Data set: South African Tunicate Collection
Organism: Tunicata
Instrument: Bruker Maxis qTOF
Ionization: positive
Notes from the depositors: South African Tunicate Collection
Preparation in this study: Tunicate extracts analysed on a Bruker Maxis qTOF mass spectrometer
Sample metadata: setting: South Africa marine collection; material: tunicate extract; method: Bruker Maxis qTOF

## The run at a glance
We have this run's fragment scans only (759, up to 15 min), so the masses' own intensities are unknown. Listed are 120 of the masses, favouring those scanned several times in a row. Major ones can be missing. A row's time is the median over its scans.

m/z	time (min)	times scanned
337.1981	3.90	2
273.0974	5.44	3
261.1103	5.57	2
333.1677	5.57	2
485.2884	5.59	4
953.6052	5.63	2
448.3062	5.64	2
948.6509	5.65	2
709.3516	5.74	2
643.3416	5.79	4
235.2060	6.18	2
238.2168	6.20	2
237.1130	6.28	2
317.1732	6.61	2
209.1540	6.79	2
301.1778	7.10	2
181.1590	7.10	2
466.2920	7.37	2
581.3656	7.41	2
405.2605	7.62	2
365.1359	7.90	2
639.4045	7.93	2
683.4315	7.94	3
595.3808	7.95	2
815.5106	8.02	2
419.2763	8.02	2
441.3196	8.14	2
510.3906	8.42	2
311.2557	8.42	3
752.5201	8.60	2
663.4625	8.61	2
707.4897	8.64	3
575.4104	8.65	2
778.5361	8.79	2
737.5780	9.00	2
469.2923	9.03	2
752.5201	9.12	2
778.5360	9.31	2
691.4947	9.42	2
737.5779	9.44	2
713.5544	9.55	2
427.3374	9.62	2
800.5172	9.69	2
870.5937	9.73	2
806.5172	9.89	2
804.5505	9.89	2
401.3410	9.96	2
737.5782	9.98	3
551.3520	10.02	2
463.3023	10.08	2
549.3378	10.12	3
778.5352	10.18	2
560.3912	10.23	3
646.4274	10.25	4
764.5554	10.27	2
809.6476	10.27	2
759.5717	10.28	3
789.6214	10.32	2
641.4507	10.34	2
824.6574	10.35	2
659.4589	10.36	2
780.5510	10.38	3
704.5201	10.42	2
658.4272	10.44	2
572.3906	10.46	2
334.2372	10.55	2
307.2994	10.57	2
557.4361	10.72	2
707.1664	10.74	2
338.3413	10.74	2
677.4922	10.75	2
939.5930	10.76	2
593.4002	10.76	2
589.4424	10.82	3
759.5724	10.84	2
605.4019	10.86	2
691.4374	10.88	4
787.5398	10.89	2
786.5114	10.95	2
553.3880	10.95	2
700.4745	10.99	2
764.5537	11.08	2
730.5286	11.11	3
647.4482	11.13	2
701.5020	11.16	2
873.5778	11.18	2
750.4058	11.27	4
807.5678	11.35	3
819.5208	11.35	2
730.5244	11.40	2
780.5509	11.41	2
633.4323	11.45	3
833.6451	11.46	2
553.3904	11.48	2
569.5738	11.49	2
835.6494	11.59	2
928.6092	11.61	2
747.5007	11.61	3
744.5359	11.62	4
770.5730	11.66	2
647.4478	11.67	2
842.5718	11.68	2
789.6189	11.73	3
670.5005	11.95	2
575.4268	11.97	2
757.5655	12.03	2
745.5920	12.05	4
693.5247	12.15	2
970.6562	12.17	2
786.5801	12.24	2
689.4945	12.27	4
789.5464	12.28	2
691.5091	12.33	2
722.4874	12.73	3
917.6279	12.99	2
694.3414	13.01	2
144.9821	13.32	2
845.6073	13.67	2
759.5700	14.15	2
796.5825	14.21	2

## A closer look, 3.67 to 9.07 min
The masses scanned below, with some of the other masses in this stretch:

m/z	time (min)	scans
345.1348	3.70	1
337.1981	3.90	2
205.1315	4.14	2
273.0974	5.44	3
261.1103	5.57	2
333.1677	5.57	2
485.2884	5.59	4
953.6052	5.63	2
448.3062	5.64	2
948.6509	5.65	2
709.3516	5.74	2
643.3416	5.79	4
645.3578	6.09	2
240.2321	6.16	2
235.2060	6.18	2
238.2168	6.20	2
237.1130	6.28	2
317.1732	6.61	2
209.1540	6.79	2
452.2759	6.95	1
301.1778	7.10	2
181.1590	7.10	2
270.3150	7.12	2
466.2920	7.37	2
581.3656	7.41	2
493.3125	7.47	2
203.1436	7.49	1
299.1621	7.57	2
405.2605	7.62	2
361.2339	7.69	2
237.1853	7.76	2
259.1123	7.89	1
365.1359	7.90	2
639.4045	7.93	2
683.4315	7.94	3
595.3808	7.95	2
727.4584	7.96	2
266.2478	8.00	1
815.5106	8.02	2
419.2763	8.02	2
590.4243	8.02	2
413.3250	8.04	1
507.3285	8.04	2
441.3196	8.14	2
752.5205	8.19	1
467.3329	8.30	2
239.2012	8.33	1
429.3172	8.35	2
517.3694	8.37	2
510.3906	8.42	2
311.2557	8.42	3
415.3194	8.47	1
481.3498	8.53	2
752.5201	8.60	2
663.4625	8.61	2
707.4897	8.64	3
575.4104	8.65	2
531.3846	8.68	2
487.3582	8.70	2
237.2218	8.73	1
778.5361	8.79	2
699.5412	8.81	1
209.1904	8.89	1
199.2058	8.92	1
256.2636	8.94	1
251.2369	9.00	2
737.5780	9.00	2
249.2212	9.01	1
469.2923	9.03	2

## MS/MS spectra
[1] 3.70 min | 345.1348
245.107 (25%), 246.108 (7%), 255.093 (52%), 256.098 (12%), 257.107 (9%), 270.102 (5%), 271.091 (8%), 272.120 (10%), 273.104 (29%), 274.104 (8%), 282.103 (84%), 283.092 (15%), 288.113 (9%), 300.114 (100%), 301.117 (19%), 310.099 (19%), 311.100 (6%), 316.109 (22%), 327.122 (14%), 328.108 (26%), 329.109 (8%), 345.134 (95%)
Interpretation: C20H17N4O2+; most likely C20H16N4O2 as [M+H]+. No structure assigned.
Annotated peaks:
- m/z 245.107 C17H13N2+ (loss of C3H4N2O2)
- m/z 255.093 C18H11N2+ (loss of C2H6N2O2)
- m/z 257.107 C18H13N2+ (loss of C2H4N2O2)
- m/z 270.102 C18H12N3+ (loss of C2H5NO2)
- m/z 272.120 C18H14N3+ (loss of C2H3NO2)
- m/z 273.104 C18H13N2O+ (loss of C2H4N2O)
- m/z 282.103 C19H12N3+ (loss of CH5NO2)
- m/z 288.113 C18H14N3O+ (loss of C2H3NO)
- m/z 300.114 C19H14N3O+ (loss of CH3NO)
- m/z 310.099 C20H12N3O+ (loss of H2O + NH3)
- m/z 316.109 C19H14N3O2+ (loss of CH3N)
- m/z 327.122 C20H15N4O+ (loss of H2O)
- m/z 328.108 C20H14N3O2+ (loss of NH3)
- m/z 345.134 C20H17N4O2+ (precursor)

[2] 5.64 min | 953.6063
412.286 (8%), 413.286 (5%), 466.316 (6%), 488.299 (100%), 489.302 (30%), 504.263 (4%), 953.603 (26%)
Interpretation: The ion is C52H86N2NaO12+. Likely class: Steroids and steroid derivatives.
Annotated peaks:
- m/z 504.263 C27H38NO8+
- m/z 953.603 C52H86N2NaO12+ (precursor)

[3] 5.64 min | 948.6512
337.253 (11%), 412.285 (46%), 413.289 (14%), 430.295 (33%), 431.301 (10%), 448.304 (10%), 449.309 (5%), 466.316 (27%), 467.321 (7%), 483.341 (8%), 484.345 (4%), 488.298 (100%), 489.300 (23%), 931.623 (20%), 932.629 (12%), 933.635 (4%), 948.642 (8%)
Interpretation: [2M+NH4]+ of C26H43NO6; probably glycocholic acid, CC(CCC(=O)NCC(=O)O)C1CCC2C3C(O)CC4CC(O)CCC4(C)C3CC(O)C12C or a near isomer. Likely class: Steroids and steroid derivatives. Another ion of the same compound would help confirm this.
Annotated peaks:
- m/z 337.253 C24H33O+
- m/z 412.285 C26H38NO3+
- m/z 484.345 C30H46NO4+
- m/z 931.623 C52H87N2O12+ (loss of NH3)
- m/z 932.629 C51H86N3O12+ (loss of CH4)

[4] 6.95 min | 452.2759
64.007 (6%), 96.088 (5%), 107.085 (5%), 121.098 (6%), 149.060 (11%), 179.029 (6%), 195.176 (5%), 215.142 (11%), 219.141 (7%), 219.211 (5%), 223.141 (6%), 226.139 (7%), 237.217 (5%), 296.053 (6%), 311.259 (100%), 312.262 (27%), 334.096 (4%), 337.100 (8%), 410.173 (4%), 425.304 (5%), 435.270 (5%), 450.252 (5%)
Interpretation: lysophosphatidylethanolamine; LPE 16:1; C21H42NO7P; [M+H]+.
Annotated peaks:
- m/z 107.085 C8H11+
- m/z 149.060 C9H9O2+
- m/z 195.176 C13H23O+
- m/z 215.142 C15H19O+
- m/z 219.211 C16H27+
- m/z 311.259 C19H35O3+ (loss of C2H8NO4P)

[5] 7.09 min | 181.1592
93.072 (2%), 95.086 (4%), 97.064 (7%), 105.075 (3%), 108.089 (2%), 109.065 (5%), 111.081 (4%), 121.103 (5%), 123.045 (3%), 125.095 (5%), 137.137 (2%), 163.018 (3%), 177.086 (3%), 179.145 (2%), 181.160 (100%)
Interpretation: C12H21O+; most likely C12H20O as [M+H]+. No structure assigned.
Structure candidates for C12H20O [M+H]+, most likely first:
- 3,5-dimethyl-2-pentylcyclopent-2-en-1-one, CCCCCC1=C(C)CC(C)C1=O, p=0.12
- Homodihydrojasmone, CCCCCCC1=C(C)CCC1=O, p=0.09
- 2,2,7a-trimethyl-1,3,3a,4,6,7-hexahydroinden-5-one, CC1(C)CC2CC(=O)CCC2(C)C1, p=0.03
- something else, p=0.76
Annotated peaks:
- m/z 95.086 C7H11+ (loss of C5H10O)
- m/z 97.064 C6H9O+ (loss of C6H12)
- m/z 109.065 C7H9O+ (loss of C5H12)
- m/z 111.081 C7H11O+ (loss of C5H10)
- m/z 125.095 C8H13O+ (loss of C4H8)
- m/z 181.160 C12H21O+ (precursor)

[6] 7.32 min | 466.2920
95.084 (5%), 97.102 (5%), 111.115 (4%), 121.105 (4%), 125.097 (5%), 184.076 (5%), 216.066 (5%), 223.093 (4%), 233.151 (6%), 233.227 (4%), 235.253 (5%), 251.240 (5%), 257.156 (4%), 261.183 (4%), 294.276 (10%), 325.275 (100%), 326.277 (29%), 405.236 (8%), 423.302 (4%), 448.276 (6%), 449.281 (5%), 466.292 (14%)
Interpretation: The ion is C22H45NO7P+. Likely class: Glycerophospholipids.
Annotated peaks:
- m/z 97.102 C7H13+
- m/z 125.097 C8H13O+
- m/z 184.076 C12H10NO+
- m/z 233.227 C17H29+
- m/z 325.275 C20H37O3+ (loss of C2H8NO4P)
- m/z 466.292 C22H45NO7P+ (precursor)

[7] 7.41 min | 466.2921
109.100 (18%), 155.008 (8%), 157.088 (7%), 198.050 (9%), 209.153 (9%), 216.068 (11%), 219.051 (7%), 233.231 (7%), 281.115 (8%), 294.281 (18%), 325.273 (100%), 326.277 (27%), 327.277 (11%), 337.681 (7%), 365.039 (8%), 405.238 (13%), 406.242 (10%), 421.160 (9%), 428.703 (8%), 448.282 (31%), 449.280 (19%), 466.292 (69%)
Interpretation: Level 3: LPE 17:1 | C22H44NO7P | [M+H]+.
Annotated peaks:
- m/z 109.100 C8H13+
- m/z 209.153 C13H21O2+
- m/z 281.115 C11H22O6P+ (loss of C11H23NO)
- m/z 294.281 C19H36NO+ (loss of C3H9O6P)
- m/z 325.273 C20H37O3+ (loss of C2H8NO4P)
- m/z 405.238 C20H38O6P+ (loss of C2H7NO)
- m/z 448.282 C22H43NO6P+ (loss of H2O)
- m/z 466.292 C22H45NO7P+ (precursor)

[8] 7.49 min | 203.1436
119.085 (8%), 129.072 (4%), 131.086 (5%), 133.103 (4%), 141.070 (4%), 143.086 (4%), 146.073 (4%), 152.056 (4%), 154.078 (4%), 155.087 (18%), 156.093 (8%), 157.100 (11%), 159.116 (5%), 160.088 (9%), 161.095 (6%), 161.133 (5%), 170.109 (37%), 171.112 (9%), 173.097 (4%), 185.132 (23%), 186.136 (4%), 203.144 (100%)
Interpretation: The ion is C14H19O+.
Annotated peaks:
- m/z 119.085 C9H11+ (loss of C5H8O)
- m/z 131.086 C10H11+ (loss of C4H8O)
- m/z 133.103 C10H13+ (loss of C4H6O)
- m/z 141.070 C11H9+
- m/z 143.086 C11H11+ (loss of C3H8O)
- m/z 155.087 C12H11+
- m/z 159.116 C12H15+ (loss of C2H4O)
- m/z 161.133 C12H17+ (loss of C2H2O)
- m/z 173.097 C12H13O+ (loss of C2H6)
- m/z 185.132 C14H17+ (loss of H2O)
- m/z 203.144 C14H19O+ (precursor)

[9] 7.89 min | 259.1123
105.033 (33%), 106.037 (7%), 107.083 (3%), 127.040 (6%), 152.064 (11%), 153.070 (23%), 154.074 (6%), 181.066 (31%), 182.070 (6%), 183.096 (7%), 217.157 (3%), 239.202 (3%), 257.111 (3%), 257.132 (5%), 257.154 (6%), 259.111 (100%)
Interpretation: C19H15O+; most likely C19H14O as [M+H]+. No structure assigned. Likely class: Benzene and substituted derivatives.
Structure candidates for C19H14O [M+H]+, most likely first:
- O=C(c1ccccc1)c1ccc(-c2ccccc2)cc1, p=0.42
- O=C(c1ccccc1)c1ccc2c3c(cccc13)CC2, p=0.03
- something else, p=0.55
Annotated peaks:
- m/z 105.033 C7H5O+ (loss of C12H10)
- m/z 153.070 C12H9+ (loss of C7H6O)
- m/z 181.066 C13H9O+ (loss of C6H6)
- m/z 259.111 C19H15O+ (precursor)

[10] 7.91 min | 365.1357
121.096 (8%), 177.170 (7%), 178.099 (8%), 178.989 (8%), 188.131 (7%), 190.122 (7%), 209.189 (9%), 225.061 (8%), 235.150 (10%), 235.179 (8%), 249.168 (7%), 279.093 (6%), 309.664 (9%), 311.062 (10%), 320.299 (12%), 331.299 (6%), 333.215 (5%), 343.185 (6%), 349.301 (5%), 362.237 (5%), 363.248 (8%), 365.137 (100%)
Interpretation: Tentative composition C20H22NaO5+. Another ion of the same compound would help confirm this.

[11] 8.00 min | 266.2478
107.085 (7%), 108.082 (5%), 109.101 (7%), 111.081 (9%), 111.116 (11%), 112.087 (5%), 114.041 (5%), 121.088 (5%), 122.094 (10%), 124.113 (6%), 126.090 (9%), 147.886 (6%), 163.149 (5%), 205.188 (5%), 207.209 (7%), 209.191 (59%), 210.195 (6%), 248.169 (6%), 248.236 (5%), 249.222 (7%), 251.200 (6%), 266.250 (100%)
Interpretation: The ion is C17H32NO+.
Annotated peaks:
- m/z 107.085 C8H11+ (loss of C9H21NO)
- m/z 109.101 C8H13+ (loss of C9H19NO)
- m/z 111.081 C7H11O+ (loss of C10H21N)
- m/z 111.116 C8H15+ (loss of C9H17NO)
- m/z 124.113 C8H14N+ (loss of C9H18O)
- m/z 126.090 C7H12NO+ (loss of C10H20)
- m/z 163.149 C12H19+ (loss of C5H13NO)
- m/z 209.191 C14H25O+ (loss of C3H7N)
- m/z 248.236 C17H30N+ (loss of H2O)
- m/z 249.222 C17H29O+ (loss of NH3)
- m/z 266.250 C17H32NO+ (precursor)

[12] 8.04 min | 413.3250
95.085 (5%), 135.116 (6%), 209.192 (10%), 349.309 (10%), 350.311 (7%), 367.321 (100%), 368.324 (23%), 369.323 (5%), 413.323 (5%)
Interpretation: The ion is C24H45O5+.
Annotated peaks:
- m/z 95.085 C7H11+
- m/z 135.116 C10H15+
- m/z 209.192 C14H25O+
- m/z 349.309 C23H41O2+ (loss of CH2O2 + H2O)
- m/z 367.321 C23H43O3+ (loss of CH2O2)
- m/z 413.323 C24H45O5+ (precursor)

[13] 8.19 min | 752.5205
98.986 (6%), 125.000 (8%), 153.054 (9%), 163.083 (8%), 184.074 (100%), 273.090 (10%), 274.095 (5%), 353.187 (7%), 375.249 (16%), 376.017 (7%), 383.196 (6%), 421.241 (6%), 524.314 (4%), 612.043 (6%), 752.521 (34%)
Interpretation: [M+H]+ of PC 34:5, C42H74NO8P (rule-based lipid annotation).
Annotated peaks:
- m/z 125.000 C2H6O4P+
- m/z 153.054 C8H9O3+
- m/z 184.074 C5H15NO4P+
- m/z 353.187 C19H30O4P+
- m/z 524.314 C28H47NO6P+
- m/z 752.521 C42H75NO8P+ (precursor)

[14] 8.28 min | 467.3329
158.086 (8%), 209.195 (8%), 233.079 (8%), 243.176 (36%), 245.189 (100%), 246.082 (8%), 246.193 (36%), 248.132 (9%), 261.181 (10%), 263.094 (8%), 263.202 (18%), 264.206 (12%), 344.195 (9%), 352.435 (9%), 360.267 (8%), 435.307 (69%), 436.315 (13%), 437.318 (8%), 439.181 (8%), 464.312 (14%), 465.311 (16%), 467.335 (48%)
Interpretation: Mass differences fit CH4O to 435.307. Formula: undetermined. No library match.

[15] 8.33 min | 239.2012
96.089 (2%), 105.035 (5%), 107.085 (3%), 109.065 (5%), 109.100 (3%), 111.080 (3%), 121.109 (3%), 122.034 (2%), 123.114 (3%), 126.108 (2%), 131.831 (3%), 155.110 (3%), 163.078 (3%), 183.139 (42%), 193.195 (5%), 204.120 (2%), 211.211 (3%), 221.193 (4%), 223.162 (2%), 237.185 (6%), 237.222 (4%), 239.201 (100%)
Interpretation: The ion is C15H27O2+.
Annotated peaks:
- m/z 107.085 C8H11+ (loss of C7H16O2)
- m/z 109.065 C7H9O+ (loss of C8H18O)
- m/z 111.080 C7H11O+ (loss of C8H16O)
- m/z 183.139 C11H19O2+ (loss of C4H8)
- m/z 193.195 C14H25+ (loss of CH2O2)
- m/z 239.201 C15H27O2+ (precursor)

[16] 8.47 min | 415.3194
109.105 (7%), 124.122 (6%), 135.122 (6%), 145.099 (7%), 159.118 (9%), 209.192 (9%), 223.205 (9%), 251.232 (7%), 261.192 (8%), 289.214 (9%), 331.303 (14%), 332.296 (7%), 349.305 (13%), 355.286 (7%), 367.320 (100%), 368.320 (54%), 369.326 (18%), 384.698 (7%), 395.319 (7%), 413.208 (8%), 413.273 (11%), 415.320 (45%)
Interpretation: Tentative composition C27H43O3+. This spectrum alone may not be enough to confirm it.

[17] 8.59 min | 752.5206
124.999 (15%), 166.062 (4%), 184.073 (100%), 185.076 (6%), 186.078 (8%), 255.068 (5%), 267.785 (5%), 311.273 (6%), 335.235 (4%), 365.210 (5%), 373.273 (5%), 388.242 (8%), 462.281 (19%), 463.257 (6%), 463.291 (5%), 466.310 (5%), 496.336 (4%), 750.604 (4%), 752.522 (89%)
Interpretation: Level 3: PC 34:5 | C42H74NO8P | [M+H]+. Only the total of carbons and double bonds is known.
Annotated peaks:
- m/z 124.999 C2H6O4P+
- m/z 184.073 C5H15NO4P+
- m/z 311.273 C23H35+
- m/z 335.235 C17H36O4P+
- m/z 373.273 C24H37O3+
- m/z 462.281 C26H41NO4P+
- m/z 466.310 C26H45NO4P+
- m/z 752.522 C42H75NO8P+ (precursor)

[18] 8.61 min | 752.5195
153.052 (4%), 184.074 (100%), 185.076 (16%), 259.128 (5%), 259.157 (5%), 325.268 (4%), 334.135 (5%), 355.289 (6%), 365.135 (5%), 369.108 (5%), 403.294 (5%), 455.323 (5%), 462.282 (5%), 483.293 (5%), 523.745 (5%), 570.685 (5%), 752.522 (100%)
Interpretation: Level 3: PC 34:5 | C42H74NO8P | [M+H]+. Only the total of carbons and double bonds is known.
Annotated peaks:
- m/z 184.074 C5H15NO4P+
- m/z 369.108 C17H22O7P+
- m/z 752.522 C42H75NO8P+ (precursor)

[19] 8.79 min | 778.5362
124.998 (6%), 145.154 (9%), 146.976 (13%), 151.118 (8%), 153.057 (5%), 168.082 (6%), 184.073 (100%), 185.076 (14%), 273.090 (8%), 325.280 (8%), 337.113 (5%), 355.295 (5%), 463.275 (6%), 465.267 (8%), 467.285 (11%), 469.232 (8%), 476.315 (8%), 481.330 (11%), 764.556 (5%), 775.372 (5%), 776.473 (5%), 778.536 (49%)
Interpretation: phosphatidylcholine; PC 36:6; C44H76NO8P; [M+H]+.
Annotated peaks:
- m/z 168.082 C12H10N+
- m/z 184.073 C5H15NO4P+
- m/z 476.315 C24H47NO6P+
- m/z 778.536 C44H77NO8P+ (precursor)

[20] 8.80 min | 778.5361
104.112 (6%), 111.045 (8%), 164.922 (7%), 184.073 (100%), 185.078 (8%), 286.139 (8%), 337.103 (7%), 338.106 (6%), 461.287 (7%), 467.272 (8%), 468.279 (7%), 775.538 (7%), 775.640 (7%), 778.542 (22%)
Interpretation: phosphatidylcholine; PC 36:6; C44H76NO8P; [M+H]+.
Annotated peaks:
- m/z 111.045 C6H7O2+
- m/z 184.073 C5H15NO4P+
- m/z 778.542 C44H77NO8P+ (precursor)

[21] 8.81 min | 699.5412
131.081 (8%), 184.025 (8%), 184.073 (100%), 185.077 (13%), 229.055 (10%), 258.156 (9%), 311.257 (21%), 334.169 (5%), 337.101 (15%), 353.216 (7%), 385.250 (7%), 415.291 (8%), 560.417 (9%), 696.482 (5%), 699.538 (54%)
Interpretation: sphingomyelin; SM 34:3;O2; C39H75N2O6P; [M+H]+.
Annotated peaks:
- m/z 131.081 C5H11N2O2+
- m/z 184.073 C5H15NO4P+
- m/z 311.257 C19H35O3+
- m/z 415.291 C18H44N2O6P+
- m/z 699.538 C39H76N2O6P+ (precursor)

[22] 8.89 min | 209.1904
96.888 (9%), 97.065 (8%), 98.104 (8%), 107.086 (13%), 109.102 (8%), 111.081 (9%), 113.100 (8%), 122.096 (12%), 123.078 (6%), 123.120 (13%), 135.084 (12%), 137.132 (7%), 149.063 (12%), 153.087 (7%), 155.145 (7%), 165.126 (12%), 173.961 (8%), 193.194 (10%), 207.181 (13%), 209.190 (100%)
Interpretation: Tentative composition C14H25O+. This scan alone may not settle the call.

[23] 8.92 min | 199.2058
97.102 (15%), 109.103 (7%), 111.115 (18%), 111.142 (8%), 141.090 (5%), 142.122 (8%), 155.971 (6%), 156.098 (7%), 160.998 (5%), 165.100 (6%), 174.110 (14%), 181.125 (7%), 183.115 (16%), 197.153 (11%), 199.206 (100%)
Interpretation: Tentative composition C13H27O+. This scan alone may not settle the call.

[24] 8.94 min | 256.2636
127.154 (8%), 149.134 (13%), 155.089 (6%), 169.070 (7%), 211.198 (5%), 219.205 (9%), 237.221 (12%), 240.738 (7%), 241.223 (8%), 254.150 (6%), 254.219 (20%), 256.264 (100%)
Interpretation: Tentative composition C16H34NO+.

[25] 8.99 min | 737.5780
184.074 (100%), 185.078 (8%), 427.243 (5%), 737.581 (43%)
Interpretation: Tentative composition C39H82N2O8P+.
Annotated peaks:
- m/z 184.074 C5H15NO4P+
- m/z 427.243 C19H40O8P+
- m/z 737.581 C39H82N2O8P+ (precursor)

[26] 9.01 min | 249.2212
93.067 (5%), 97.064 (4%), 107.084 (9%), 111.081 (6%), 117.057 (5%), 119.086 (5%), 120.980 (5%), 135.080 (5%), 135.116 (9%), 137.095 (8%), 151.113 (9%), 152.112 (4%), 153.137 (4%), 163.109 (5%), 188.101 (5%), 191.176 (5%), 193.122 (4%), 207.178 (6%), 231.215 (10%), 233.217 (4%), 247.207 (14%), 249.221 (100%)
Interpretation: The ion is C17H29O+.

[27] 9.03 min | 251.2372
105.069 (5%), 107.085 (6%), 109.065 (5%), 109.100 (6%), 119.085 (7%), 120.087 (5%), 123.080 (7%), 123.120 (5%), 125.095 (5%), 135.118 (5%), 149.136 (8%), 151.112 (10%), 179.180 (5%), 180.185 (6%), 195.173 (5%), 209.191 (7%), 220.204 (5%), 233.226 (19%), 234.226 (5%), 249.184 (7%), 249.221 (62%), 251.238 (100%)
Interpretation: The ion is C17H31O+.

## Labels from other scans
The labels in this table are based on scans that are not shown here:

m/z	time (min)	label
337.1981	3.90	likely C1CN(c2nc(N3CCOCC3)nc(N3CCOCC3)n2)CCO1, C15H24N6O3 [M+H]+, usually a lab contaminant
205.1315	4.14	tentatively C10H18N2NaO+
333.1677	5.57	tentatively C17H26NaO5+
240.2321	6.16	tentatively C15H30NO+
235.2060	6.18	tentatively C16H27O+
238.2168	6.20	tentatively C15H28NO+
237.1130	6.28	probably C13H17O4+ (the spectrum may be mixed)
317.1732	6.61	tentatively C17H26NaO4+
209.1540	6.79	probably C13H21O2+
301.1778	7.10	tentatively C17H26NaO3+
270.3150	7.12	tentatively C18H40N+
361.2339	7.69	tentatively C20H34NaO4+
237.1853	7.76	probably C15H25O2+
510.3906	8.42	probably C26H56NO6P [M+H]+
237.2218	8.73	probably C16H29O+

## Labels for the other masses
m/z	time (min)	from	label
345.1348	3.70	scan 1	probably C20H16N4O2 [M+H]+
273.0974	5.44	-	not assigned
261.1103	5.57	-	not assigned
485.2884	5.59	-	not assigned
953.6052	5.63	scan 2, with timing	probably [2M+Na]+ of the molecule that gives 948.6509 (likely glycocholic acid or an isomer)
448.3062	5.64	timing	probably [M+H-H2O]+ of the molecule that gives 948.6509 (likely glycocholic acid or an isomer)
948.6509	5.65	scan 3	likely glycocholic acid or an isomer, C26H43NO6 [2M+NH4]+
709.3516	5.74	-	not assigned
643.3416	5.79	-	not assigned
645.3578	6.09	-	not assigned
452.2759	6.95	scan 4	LPE 16:1, C21H42NO7P [M+H]+
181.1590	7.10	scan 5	probably C12H20O [M+H]+
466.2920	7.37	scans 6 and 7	LPE 17:1, C22H44NO7P [M+H]+
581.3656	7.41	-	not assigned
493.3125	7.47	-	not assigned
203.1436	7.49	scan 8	C14H19O+
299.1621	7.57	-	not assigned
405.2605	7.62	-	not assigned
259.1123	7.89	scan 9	probably C19H14O [M+H]+
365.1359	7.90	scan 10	tentatively C20H22NaO5+
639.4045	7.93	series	probably a PEG-type polymer or detergent, one of a series 44.026 Da apart in neutral mass
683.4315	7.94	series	probably a PEG-type polymer or detergent, one of a series 44.026 Da apart in neutral mass
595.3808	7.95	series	probably a PEG-type polymer or detergent, one of a series 44.026 Da apart in neutral mass
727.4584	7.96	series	probably a PEG-type polymer or detergent, one of a series 44.026 Da apart in neutral mass
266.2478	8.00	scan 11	C17H32NO+
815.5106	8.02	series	probably a PEG-type polymer or detergent, one of a series 44.026 Da apart in neutral mass
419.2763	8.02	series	probably a PEG-type polymer or detergent, one of a series 44.026 Da apart in neutral mass
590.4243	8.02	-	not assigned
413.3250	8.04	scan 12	C24H45O5+
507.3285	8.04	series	probably a PEG-type polymer or detergent, one of a series 44.026 Da apart in neutral mass
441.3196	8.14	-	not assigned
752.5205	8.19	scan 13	PC 34:5, C42H74NO8P [M+H]+
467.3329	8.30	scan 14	not assigned
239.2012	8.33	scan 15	C15H27O2+
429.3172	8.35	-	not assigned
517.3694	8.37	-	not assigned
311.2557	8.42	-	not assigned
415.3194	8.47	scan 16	tentatively C27H43O3+
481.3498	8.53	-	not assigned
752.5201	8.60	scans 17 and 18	PC 34:5, C42H74NO8P [M+H]+
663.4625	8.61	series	probably a PEG-type polymer or detergent, one of a series 44.026 Da apart in neutral mass
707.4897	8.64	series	probably a PEG-type polymer or detergent, one of a series 44.026 Da apart in neutral mass
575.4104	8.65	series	probably a PEG-type polymer or detergent, one of a series 44.026 Da apart in neutral mass
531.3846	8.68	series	probably a PEG-type polymer or detergent, one of a series 44.026 Da apart in neutral mass
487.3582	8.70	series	probably a PEG-type polymer or detergent, one of a series 44.026 Da apart in neutral mass
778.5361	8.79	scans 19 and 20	PC 36:6, C44H76NO8P [M+H]+
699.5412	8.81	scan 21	SM 34:3;O2, C39H75N2O6P [M+H]+
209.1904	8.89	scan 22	tentatively C14H25O+
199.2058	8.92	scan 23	tentatively C13H27O+
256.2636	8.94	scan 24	tentatively C16H34NO+
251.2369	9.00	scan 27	probably C17H31O+
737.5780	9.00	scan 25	tentatively C39H82N2O8P+
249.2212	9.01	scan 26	probably C17H29O+
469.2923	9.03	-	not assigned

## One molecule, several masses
- At 5.65 min, 3 masses probably come from one molecule, likely glycocholic acid or an isomer (C26H43NO6): 948.6509 [2M+NH4]+, 448.3062 [M+H-H2O]+ and 953.6052 [2M+Na]+.